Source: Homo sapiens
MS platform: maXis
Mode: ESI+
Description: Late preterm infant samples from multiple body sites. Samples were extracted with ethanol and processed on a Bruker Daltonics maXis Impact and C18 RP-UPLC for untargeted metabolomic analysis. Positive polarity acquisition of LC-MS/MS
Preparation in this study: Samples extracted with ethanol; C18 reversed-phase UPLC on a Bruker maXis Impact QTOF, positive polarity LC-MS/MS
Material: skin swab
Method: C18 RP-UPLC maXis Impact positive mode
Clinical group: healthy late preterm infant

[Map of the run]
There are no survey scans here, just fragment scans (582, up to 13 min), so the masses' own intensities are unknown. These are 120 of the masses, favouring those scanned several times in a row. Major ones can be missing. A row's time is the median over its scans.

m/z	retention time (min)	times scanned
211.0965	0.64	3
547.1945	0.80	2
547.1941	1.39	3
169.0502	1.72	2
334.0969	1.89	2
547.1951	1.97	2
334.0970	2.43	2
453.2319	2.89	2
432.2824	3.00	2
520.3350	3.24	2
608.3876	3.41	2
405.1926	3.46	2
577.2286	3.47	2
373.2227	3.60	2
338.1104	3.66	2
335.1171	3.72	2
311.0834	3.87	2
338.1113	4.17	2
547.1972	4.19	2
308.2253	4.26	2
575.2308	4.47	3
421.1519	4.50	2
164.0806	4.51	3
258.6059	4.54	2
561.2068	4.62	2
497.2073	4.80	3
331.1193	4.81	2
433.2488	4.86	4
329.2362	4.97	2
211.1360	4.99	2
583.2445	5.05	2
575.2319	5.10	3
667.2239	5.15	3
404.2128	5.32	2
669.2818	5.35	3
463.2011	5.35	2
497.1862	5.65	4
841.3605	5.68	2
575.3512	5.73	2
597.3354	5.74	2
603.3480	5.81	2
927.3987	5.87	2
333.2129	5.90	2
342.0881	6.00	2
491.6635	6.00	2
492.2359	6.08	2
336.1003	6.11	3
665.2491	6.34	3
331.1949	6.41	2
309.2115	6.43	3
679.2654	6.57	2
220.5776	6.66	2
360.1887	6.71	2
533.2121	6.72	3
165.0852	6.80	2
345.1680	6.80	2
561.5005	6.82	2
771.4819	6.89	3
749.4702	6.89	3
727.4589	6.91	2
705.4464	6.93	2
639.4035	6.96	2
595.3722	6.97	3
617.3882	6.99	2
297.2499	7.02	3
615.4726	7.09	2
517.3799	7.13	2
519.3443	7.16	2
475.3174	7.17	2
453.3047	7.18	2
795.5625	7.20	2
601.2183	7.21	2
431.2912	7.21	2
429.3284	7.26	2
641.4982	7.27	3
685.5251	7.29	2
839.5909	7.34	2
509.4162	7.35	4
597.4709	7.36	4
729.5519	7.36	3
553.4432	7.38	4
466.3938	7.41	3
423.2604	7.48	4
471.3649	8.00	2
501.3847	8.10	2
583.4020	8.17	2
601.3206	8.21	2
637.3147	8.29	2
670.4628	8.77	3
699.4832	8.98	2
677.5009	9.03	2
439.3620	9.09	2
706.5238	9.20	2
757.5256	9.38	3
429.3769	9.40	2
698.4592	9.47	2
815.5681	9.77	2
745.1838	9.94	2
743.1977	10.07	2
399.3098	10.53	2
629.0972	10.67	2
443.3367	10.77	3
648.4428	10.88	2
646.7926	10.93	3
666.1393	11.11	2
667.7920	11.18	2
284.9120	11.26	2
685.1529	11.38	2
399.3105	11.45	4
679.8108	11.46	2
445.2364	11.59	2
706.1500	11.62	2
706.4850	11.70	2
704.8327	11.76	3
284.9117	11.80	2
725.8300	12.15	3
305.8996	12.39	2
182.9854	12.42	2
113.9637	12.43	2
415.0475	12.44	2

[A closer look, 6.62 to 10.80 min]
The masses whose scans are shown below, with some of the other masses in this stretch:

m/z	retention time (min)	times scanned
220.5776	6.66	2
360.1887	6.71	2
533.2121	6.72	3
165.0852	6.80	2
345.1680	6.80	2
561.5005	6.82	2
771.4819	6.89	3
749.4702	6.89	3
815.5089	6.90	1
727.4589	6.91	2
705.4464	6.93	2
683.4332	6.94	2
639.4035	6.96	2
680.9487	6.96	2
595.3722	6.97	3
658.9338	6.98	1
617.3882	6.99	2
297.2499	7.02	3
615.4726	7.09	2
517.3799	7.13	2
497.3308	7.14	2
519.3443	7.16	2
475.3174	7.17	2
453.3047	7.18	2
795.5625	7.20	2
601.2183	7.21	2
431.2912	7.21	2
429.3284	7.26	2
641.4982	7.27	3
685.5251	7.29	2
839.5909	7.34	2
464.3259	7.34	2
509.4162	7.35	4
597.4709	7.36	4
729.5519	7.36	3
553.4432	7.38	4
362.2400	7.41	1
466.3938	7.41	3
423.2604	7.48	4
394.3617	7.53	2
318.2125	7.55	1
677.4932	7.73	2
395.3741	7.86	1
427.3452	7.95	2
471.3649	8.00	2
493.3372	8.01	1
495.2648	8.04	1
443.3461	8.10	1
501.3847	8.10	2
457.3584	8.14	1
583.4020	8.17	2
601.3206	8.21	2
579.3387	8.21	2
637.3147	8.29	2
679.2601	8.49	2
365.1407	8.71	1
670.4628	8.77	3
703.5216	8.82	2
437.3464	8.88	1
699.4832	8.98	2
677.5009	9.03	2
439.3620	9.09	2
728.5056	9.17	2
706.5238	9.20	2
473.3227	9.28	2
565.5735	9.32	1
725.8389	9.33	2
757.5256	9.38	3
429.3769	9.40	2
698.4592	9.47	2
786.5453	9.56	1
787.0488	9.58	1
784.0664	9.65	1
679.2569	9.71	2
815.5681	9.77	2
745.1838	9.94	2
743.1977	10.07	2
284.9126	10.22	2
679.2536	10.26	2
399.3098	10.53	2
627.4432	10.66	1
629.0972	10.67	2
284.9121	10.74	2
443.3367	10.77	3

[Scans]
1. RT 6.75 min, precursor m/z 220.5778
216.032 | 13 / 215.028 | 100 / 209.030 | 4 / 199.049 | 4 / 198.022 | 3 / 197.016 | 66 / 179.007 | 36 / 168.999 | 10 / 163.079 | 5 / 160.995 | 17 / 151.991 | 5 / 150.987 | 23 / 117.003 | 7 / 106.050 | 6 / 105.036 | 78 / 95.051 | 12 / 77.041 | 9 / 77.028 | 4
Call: Formula: undetermined. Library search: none.

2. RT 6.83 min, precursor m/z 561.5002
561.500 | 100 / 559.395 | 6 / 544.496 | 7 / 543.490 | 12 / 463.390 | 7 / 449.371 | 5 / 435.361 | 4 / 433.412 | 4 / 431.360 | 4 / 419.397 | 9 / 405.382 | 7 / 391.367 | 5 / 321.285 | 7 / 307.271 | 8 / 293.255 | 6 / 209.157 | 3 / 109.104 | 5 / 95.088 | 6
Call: Precursor loses H2O to 543.490. Formula: undetermined. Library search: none.

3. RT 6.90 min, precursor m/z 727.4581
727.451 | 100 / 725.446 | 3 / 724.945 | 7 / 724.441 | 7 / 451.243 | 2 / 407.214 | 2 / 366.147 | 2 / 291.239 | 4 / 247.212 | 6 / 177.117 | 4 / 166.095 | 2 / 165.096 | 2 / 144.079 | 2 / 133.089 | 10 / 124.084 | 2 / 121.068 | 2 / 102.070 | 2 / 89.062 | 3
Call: Small ions: 89.062 C4H9O2+. Often a marker: 89.062 (polyethylene glycol unit); isomers are possible. Formula: undetermined. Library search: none.

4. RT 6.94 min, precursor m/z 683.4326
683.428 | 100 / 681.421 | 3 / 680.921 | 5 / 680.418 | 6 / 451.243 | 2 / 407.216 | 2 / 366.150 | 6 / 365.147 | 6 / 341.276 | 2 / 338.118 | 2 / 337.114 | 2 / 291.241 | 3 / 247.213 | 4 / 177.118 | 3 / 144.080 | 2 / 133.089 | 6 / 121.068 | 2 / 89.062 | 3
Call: Best ion formula, uncertain: C35H64NaO11+. A better scan would help confirm this.

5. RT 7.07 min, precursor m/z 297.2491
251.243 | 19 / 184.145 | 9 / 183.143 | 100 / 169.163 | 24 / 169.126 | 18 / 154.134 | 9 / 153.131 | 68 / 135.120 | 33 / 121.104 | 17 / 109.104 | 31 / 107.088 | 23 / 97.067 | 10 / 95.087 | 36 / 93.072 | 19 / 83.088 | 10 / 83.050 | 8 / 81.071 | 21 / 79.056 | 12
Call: Precursor loses CH2O2 to 251.243. Small ions: 95.087 C7H11+, 81.071 C6H9+, 79.056 C6H7+. Formula: undetermined. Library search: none.

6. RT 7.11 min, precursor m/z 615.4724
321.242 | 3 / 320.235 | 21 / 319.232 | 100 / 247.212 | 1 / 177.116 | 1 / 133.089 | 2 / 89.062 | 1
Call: Tentative formulas, best first: C37H63N2O5+, score 0.08. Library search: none.

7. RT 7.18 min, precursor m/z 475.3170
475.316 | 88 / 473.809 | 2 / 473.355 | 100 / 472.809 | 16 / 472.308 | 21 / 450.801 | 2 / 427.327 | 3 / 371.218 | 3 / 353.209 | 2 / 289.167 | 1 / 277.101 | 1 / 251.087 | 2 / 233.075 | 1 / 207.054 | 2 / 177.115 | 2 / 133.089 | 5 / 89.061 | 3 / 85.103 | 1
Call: Best ion formula, uncertain: C27H43N2O5+. The call may need more than this one scan. Some main peaks are unassigned, so the spectrum may be mixed.

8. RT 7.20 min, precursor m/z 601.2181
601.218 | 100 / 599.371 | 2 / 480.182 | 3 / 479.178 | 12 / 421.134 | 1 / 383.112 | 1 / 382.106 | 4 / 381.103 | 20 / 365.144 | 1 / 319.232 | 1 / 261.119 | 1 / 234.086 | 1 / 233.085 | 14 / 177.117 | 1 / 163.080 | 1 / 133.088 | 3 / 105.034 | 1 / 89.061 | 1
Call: Best ion formula, uncertain: C25H38NaO15+. The call may need more than this one scan.

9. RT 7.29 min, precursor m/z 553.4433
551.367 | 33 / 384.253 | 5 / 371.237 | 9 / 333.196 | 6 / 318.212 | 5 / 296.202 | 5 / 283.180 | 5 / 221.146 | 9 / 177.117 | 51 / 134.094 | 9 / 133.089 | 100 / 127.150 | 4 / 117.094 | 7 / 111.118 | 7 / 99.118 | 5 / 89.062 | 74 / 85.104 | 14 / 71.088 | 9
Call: Best ion formula, uncertain: C28H61N2O8+. This ion alone may not settle the call.

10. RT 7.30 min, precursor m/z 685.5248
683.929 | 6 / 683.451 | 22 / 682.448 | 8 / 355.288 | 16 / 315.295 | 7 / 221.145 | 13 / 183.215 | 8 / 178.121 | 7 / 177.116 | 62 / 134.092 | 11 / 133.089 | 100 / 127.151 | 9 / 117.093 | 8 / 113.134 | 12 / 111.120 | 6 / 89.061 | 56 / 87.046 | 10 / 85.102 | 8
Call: Small ions: 117.093 C6H13O2+, 113.134 C8H17+, 89.061 C4H9O2+, 85.102 C6H13+. Often a marker: 89.061 (polyethylene glycol unit); isomers are possible. Formula: undetermined. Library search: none.

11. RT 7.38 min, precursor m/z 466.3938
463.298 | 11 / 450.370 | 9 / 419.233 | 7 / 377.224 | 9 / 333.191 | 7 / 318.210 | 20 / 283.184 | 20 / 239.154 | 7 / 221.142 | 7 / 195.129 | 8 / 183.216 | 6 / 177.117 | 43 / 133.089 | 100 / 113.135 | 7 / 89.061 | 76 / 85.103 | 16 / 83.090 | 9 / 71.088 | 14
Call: Small ions: 89.061 C4H9O2+, 71.088 C5H11+. Often a marker: 89.061 (polyethylene glycol unit); isomers are possible. Formula: undetermined. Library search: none.

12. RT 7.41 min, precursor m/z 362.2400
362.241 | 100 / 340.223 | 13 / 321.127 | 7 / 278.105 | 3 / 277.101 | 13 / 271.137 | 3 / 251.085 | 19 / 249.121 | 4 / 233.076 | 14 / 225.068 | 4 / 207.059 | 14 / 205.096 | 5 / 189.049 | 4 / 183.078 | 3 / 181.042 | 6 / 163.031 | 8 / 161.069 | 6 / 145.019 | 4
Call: Likely calcium adduct ion: CaC17H39N2OCl+.

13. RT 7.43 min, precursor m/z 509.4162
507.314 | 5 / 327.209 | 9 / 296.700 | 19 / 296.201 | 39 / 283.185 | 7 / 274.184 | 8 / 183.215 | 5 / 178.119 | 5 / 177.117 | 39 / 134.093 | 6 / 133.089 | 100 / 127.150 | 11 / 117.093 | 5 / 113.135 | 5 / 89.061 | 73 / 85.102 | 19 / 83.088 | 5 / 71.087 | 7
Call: Small ions: 89.061 C4H9O2+, 85.102 C6H13+, 71.087 C5H11+. Often a marker: 89.061 (polyethylene glycol unit); isomers are possible. Formula: undetermined. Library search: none.

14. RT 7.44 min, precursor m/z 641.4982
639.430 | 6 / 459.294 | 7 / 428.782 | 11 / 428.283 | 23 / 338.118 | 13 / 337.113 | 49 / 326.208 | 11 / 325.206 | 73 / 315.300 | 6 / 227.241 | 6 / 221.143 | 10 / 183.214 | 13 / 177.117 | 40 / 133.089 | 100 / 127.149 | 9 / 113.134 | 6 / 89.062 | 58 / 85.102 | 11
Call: Small ions: 127.149 C9H19+, 113.134 C8H17+, 89.062 C4H9O2+, 85.102 C6H13+. Often a marker: 89.062 (polyethylene glycol unit); isomers are possible. Formula: undetermined. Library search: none.

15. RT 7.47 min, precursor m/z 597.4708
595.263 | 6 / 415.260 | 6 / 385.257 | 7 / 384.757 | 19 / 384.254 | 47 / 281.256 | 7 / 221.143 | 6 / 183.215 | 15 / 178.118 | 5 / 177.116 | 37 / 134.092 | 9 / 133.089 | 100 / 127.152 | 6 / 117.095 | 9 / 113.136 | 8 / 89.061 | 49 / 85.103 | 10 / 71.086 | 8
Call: Small ions: 89.061 C4H9O2+, 85.103 C6H13+, 71.086 C5H11+. Often a marker: 89.061 (polyethylene glycol unit); isomers are possible. Formula: undetermined. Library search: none.

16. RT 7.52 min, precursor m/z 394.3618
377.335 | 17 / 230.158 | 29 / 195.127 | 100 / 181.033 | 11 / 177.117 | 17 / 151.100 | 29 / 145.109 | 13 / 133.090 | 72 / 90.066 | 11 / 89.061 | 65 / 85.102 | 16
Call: Precursor loses NH3 to 377.335. Small ions: 89.061 C4H9O2+, 85.102 C6H13+. Often a marker: 89.061 (polyethylene glycol unit); isomers are possible. Formula: undetermined. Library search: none.

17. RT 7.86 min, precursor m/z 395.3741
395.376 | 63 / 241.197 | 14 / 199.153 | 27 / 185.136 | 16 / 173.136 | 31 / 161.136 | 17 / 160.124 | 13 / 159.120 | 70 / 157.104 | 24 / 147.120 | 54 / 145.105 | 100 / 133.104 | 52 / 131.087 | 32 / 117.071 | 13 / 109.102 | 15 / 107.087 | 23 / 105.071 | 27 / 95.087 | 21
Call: Small ions: 107.087 C8H11+, 95.087 C7H11+. Formula: undetermined. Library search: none.

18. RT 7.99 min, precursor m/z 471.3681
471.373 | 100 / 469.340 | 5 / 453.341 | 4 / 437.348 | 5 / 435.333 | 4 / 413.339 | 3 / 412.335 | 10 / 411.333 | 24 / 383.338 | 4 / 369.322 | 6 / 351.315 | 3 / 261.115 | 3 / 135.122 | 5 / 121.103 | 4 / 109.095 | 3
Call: Best ion formula, uncertain: C27H51O6+. A better scan would help confirm this.

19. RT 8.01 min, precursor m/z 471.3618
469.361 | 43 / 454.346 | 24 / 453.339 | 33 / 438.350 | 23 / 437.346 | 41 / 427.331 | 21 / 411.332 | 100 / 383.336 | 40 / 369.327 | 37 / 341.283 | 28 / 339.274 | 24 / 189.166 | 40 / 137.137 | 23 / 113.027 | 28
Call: Best ion formula, uncertain: C29H47N2O3+. A better scan would help confirm this.

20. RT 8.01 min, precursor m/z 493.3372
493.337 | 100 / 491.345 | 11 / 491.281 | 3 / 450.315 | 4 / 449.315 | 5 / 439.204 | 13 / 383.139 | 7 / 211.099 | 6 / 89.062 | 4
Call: Best ion formula, uncertain: C29H46N2NaO3+. This ion alone may not settle the call.

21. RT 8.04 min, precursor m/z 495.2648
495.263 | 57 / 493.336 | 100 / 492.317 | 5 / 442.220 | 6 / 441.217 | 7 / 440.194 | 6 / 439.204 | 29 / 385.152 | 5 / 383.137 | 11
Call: Precursor loses C4H8 to 439.204. Best ion formula, uncertain: C30H40O4P+. A better scan would help confirm this.

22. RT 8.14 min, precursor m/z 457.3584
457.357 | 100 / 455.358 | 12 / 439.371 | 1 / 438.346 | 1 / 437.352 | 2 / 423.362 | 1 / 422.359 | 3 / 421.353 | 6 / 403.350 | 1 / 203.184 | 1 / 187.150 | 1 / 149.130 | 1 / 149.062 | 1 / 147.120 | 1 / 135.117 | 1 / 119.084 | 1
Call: Best ion formula, uncertain: C30H47O3+. The selected precursor is its M+2 isotope peak.

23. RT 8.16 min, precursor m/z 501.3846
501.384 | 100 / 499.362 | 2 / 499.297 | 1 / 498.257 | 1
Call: Best ion formula, uncertain: C32H51O4+. The selected precursor is its M+2 isotope peak.

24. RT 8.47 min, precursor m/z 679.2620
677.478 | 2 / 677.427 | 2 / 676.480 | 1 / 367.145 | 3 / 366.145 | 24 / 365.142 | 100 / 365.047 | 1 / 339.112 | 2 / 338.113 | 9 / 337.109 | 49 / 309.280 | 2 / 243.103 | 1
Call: Tentative formulas, best first: C33H43O15+, score 0.39. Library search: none.

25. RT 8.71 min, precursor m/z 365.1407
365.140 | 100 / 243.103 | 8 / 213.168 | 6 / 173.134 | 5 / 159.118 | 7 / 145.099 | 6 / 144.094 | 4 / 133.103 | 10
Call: Best ion formula, uncertain: C20H22NaO5+. A better scan would help confirm this.

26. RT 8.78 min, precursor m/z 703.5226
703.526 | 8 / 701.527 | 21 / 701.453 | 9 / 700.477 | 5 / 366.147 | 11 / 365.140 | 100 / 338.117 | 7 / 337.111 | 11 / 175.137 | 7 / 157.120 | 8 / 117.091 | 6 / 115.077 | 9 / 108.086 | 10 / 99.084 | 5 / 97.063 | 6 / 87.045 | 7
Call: Small ions: 115.077 C6H11O2+, 87.045 C4H7O2+. Formula: undetermined. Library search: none.

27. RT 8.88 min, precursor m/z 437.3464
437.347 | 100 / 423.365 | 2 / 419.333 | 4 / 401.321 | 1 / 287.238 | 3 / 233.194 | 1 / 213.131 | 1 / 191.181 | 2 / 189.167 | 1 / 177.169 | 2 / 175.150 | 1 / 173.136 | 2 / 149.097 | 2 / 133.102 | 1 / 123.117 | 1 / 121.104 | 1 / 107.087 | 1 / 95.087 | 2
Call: Precursor loses H2O to 419.333. Ion formula C30H45O2+; adduct and structure open. Class: Prenol lipids. A better scan would help confirm this.
Chance of each structure for C30H44O2 [M+H]+:
- 5% CC1CCC2(C)CCC3(C)C(=CC(=O)C4C5(C)C=CC(=O)C(C)(C)C5CCC43C)C2C1C (in silico)
- 5% CC1(C)CCC2(C)CCC3(C)C(=CC(=O)C4C5(C)C=CC(=O)C(C)(C)C5CCC43C)C2C1 (in silico)
- 90% none of these

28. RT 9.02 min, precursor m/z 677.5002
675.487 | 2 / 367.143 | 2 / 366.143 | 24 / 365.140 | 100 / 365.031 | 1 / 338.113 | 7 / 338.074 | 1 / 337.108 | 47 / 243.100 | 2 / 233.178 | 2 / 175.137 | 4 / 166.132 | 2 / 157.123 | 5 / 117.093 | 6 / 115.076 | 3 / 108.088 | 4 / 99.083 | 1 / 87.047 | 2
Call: Best ion formula, uncertain: C37H70N2NaO7+. A better scan would help confirm this.

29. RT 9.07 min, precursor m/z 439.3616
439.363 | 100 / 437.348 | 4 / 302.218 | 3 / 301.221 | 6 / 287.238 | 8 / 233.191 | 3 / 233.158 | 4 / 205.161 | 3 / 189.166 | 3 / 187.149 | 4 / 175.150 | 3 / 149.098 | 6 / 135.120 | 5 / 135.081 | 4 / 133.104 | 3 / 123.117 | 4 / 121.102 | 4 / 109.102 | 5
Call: Likely formula C30H46O2 ([M+H]+, ion C30H47O2+). Class: Prenol lipids. A better scan would help confirm this.
Chance of each structure for C30H46O2 [M+H]+:
- 5% Olean-12-ene-3,11-dione, CC1(C)CCC2(C)CCC3(C)C(=CC(=O)C4C5(C)CCC(=O)C(C)(C)C5CCC43C)C2C1
- 5% CC1(CO)CCC2(C)CCC3(C)C(=CC(=O)C4C5(C)CC=CC(C)(C)C5CCC43C)C2C1
- 5% CC1CCC2(C)CCC3(C)C(=CC(=O)C4C5(C)CCC(=O)C(C)(C)C5CCC43C)C2C1C
- 85% none of these

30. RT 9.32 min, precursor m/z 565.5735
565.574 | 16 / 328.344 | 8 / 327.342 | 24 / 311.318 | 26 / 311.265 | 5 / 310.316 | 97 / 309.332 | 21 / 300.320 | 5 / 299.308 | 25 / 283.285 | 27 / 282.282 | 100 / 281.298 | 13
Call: [M+H]+ of C36H72N2O2; probably N-[2-(hexadecanoylamino)ethyl]octadecanamide, CCCCCCCCCCCCCCCCCC(=O)NCCNC(=O)CCCCCCCCCCCCCCC or a near isomer.

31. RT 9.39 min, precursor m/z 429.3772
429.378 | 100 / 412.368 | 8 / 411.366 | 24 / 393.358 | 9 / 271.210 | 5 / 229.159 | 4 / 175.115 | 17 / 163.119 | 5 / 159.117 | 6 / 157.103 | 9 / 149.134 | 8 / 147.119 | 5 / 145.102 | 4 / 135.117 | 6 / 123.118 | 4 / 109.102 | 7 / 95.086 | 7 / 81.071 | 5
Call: Precursor loses H2O to 411.366, 2 H2O to 393.358. Tentatively CCC(CCC(C)C1CCC2C3C(=O)C=C4CC(O)CCC4(C)C3CCC12C)C(C)C or a related isomer (C29H48O2, [M+H]+). Class: Steroids and steroid derivatives.
Chance of each structure for C29H48O2 [M+H]+:
- 35% CCC(CCC(C)C1CCC2C3C(=O)C=C4CC(O)CCC4(C)C3CCC12C)C(C)C
- 7% CCC(CCC(C)C1CCC2C3C(C=O)=C4CC(O)CCC4(C)C3CCC12C)C(C)C
- 5% Stigmastane-3,6-dione, CCC(CCC(C)C1CCC2C3CC(=O)C4CC(=O)CCC4(C)C3CCC12C)C(C)C
- 53% none of these

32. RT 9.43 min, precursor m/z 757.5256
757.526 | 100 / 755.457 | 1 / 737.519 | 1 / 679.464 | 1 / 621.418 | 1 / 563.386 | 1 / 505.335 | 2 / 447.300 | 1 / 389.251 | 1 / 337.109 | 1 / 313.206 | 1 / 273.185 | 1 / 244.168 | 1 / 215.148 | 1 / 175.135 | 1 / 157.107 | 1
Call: Best ion formula, uncertain: C42H75N2NaO6P+. This ion alone may not settle the call.

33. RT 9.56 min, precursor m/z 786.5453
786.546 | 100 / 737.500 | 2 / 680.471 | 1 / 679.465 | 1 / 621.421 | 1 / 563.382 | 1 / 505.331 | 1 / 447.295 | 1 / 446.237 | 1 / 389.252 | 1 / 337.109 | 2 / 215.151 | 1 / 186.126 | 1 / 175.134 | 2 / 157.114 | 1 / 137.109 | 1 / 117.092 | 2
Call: Probably PC O-36:6, C44H78NO7P, as [M+Na]+. This ion alone may not settle the call.

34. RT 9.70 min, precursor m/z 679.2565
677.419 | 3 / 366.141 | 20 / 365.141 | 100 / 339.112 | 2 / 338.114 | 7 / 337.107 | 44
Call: Tentative formulas, best first: C33H43O15+, score 0.22; C31H44NaO15+, score 0.08. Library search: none.

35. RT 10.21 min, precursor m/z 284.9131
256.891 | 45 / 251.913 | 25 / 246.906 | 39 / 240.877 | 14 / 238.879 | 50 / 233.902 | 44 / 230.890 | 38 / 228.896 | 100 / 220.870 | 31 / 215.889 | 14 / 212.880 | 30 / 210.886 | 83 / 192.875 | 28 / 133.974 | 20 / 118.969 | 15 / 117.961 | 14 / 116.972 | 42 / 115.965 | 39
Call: Likely inorganic or metal-containing ion.

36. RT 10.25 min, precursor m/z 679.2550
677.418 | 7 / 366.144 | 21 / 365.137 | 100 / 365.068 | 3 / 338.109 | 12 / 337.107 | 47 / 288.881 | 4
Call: Tentative formulas, best first: C40H39O10+, score 0.25; C33H43O15+, score 0.08. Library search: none.

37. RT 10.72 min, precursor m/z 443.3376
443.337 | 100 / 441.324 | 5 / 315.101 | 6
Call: Best ion formula, uncertain: C25H47O6+.

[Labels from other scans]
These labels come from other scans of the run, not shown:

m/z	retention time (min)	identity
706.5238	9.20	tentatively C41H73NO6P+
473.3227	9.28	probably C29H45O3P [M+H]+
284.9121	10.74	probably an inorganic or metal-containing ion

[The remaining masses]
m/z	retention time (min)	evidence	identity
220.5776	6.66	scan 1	unassigned
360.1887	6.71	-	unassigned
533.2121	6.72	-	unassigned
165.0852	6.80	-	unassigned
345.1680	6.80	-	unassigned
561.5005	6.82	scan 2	unassigned
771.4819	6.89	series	probably an ethoxylated polymer, one of a series 44.026 Da apart in neutral mass
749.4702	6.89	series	probably an ethoxylated polymer, one of a series 44.026 Da apart in neutral mass
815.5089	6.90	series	probably an ethoxylated polymer, one of a series 44.026 Da apart in neutral mass
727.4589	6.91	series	probably an ethoxylated polymer, one of a series 44.026 Da apart in neutral mass
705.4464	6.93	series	probably an ethoxylated polymer, one of a series 44.026 Da apart in neutral mass
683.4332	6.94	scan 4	tentatively C35H64NaO11+, in a PEG-type series, so probably a contaminant
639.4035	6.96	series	probably an ethoxylated polymer, one of a series 44.026 Da apart in neutral mass
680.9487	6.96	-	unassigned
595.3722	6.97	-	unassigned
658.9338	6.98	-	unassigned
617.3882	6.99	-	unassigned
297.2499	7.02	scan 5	unassigned
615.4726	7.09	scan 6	unassigned
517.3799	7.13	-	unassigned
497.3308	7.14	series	probably an ethoxylated polymer, one of a series 44.026 Da apart in neutral mass
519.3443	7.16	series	probably an ethoxylated polymer, one of a series 44.026 Da apart in neutral mass
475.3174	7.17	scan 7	tentatively C27H43N2O5+ (the spectrum may be mixed)
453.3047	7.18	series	probably an ethoxylated polymer, one of a series 44.026 Da apart in neutral mass
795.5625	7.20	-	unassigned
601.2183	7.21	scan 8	tentatively C25H38NaO15+
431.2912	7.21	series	probably an ethoxylated polymer, one of a series 44.026 Da apart in neutral mass
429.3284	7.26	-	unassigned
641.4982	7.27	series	probably an ethoxylated polymer, one of a series 44.026 Da apart in neutral mass
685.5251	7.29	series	probably an ethoxylated polymer, one of a series 44.026 Da apart in neutral mass
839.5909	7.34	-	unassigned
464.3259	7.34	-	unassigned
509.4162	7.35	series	probably an ethoxylated polymer, one of a series 44.026 Da apart in neutral mass
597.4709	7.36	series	probably an ethoxylated polymer, one of a series 44.026 Da apart in neutral mass
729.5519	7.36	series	probably an ethoxylated polymer, one of a series 44.026 Da apart in neutral mass
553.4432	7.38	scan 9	tentatively C28H61N2O8+
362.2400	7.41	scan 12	probably a calcium adduct ion
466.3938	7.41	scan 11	unassigned
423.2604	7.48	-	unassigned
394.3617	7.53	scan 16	unassigned
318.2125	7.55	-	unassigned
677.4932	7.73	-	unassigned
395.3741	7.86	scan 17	unassigned
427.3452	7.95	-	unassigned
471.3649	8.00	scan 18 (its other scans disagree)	tentatively C27H51O6+
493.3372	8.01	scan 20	tentatively C29H46N2NaO3+
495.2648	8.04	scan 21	tentatively C30H40O4P+
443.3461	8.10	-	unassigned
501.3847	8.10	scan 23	perhaps an isotope peak of C32H51O4+
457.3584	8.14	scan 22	perhaps an isotope peak of C30H47O3+
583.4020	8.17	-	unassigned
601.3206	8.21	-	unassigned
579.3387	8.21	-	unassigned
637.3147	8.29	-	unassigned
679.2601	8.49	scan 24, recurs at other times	unassigned (perhaps background, or a peak's tail)
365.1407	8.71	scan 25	tentatively C20H22NaO5+
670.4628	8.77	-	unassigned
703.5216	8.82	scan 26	unassigned
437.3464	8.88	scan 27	probably C30H45O2+
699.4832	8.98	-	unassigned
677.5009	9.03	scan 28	tentatively C37H70N2NaO7+
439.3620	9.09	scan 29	probably C30H46O2 [M+H]+
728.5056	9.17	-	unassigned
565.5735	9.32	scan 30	likely N-[2-(hexadecanoylamino)ethyl]octadecanamide or an isomer, C36H72N2O2 [M+H]+, usually a lab contaminant
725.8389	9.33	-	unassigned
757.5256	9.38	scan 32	tentatively C42H75N2NaO6P+
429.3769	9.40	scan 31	tentatively CCC(CCC(C)C1CCC2C3C(=O)C=C4CC(O)CCC4(C)C3CCC12C)C(C)C or an isomer, C29H48O2 [M+H]+
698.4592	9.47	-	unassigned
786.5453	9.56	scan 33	likely PC O-36:6, C44H78NO7P [M+Na]+
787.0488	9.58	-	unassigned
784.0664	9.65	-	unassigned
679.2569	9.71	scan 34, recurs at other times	unassigned (perhaps background, or a peak's tail)
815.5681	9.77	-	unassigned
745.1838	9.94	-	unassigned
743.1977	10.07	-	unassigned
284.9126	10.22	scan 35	probably an inorganic or metal-containing ion
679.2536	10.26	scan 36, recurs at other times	unassigned (perhaps background, or a peak's tail)
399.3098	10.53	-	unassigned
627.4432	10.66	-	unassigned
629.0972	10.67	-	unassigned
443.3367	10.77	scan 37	tentatively C25H47O6+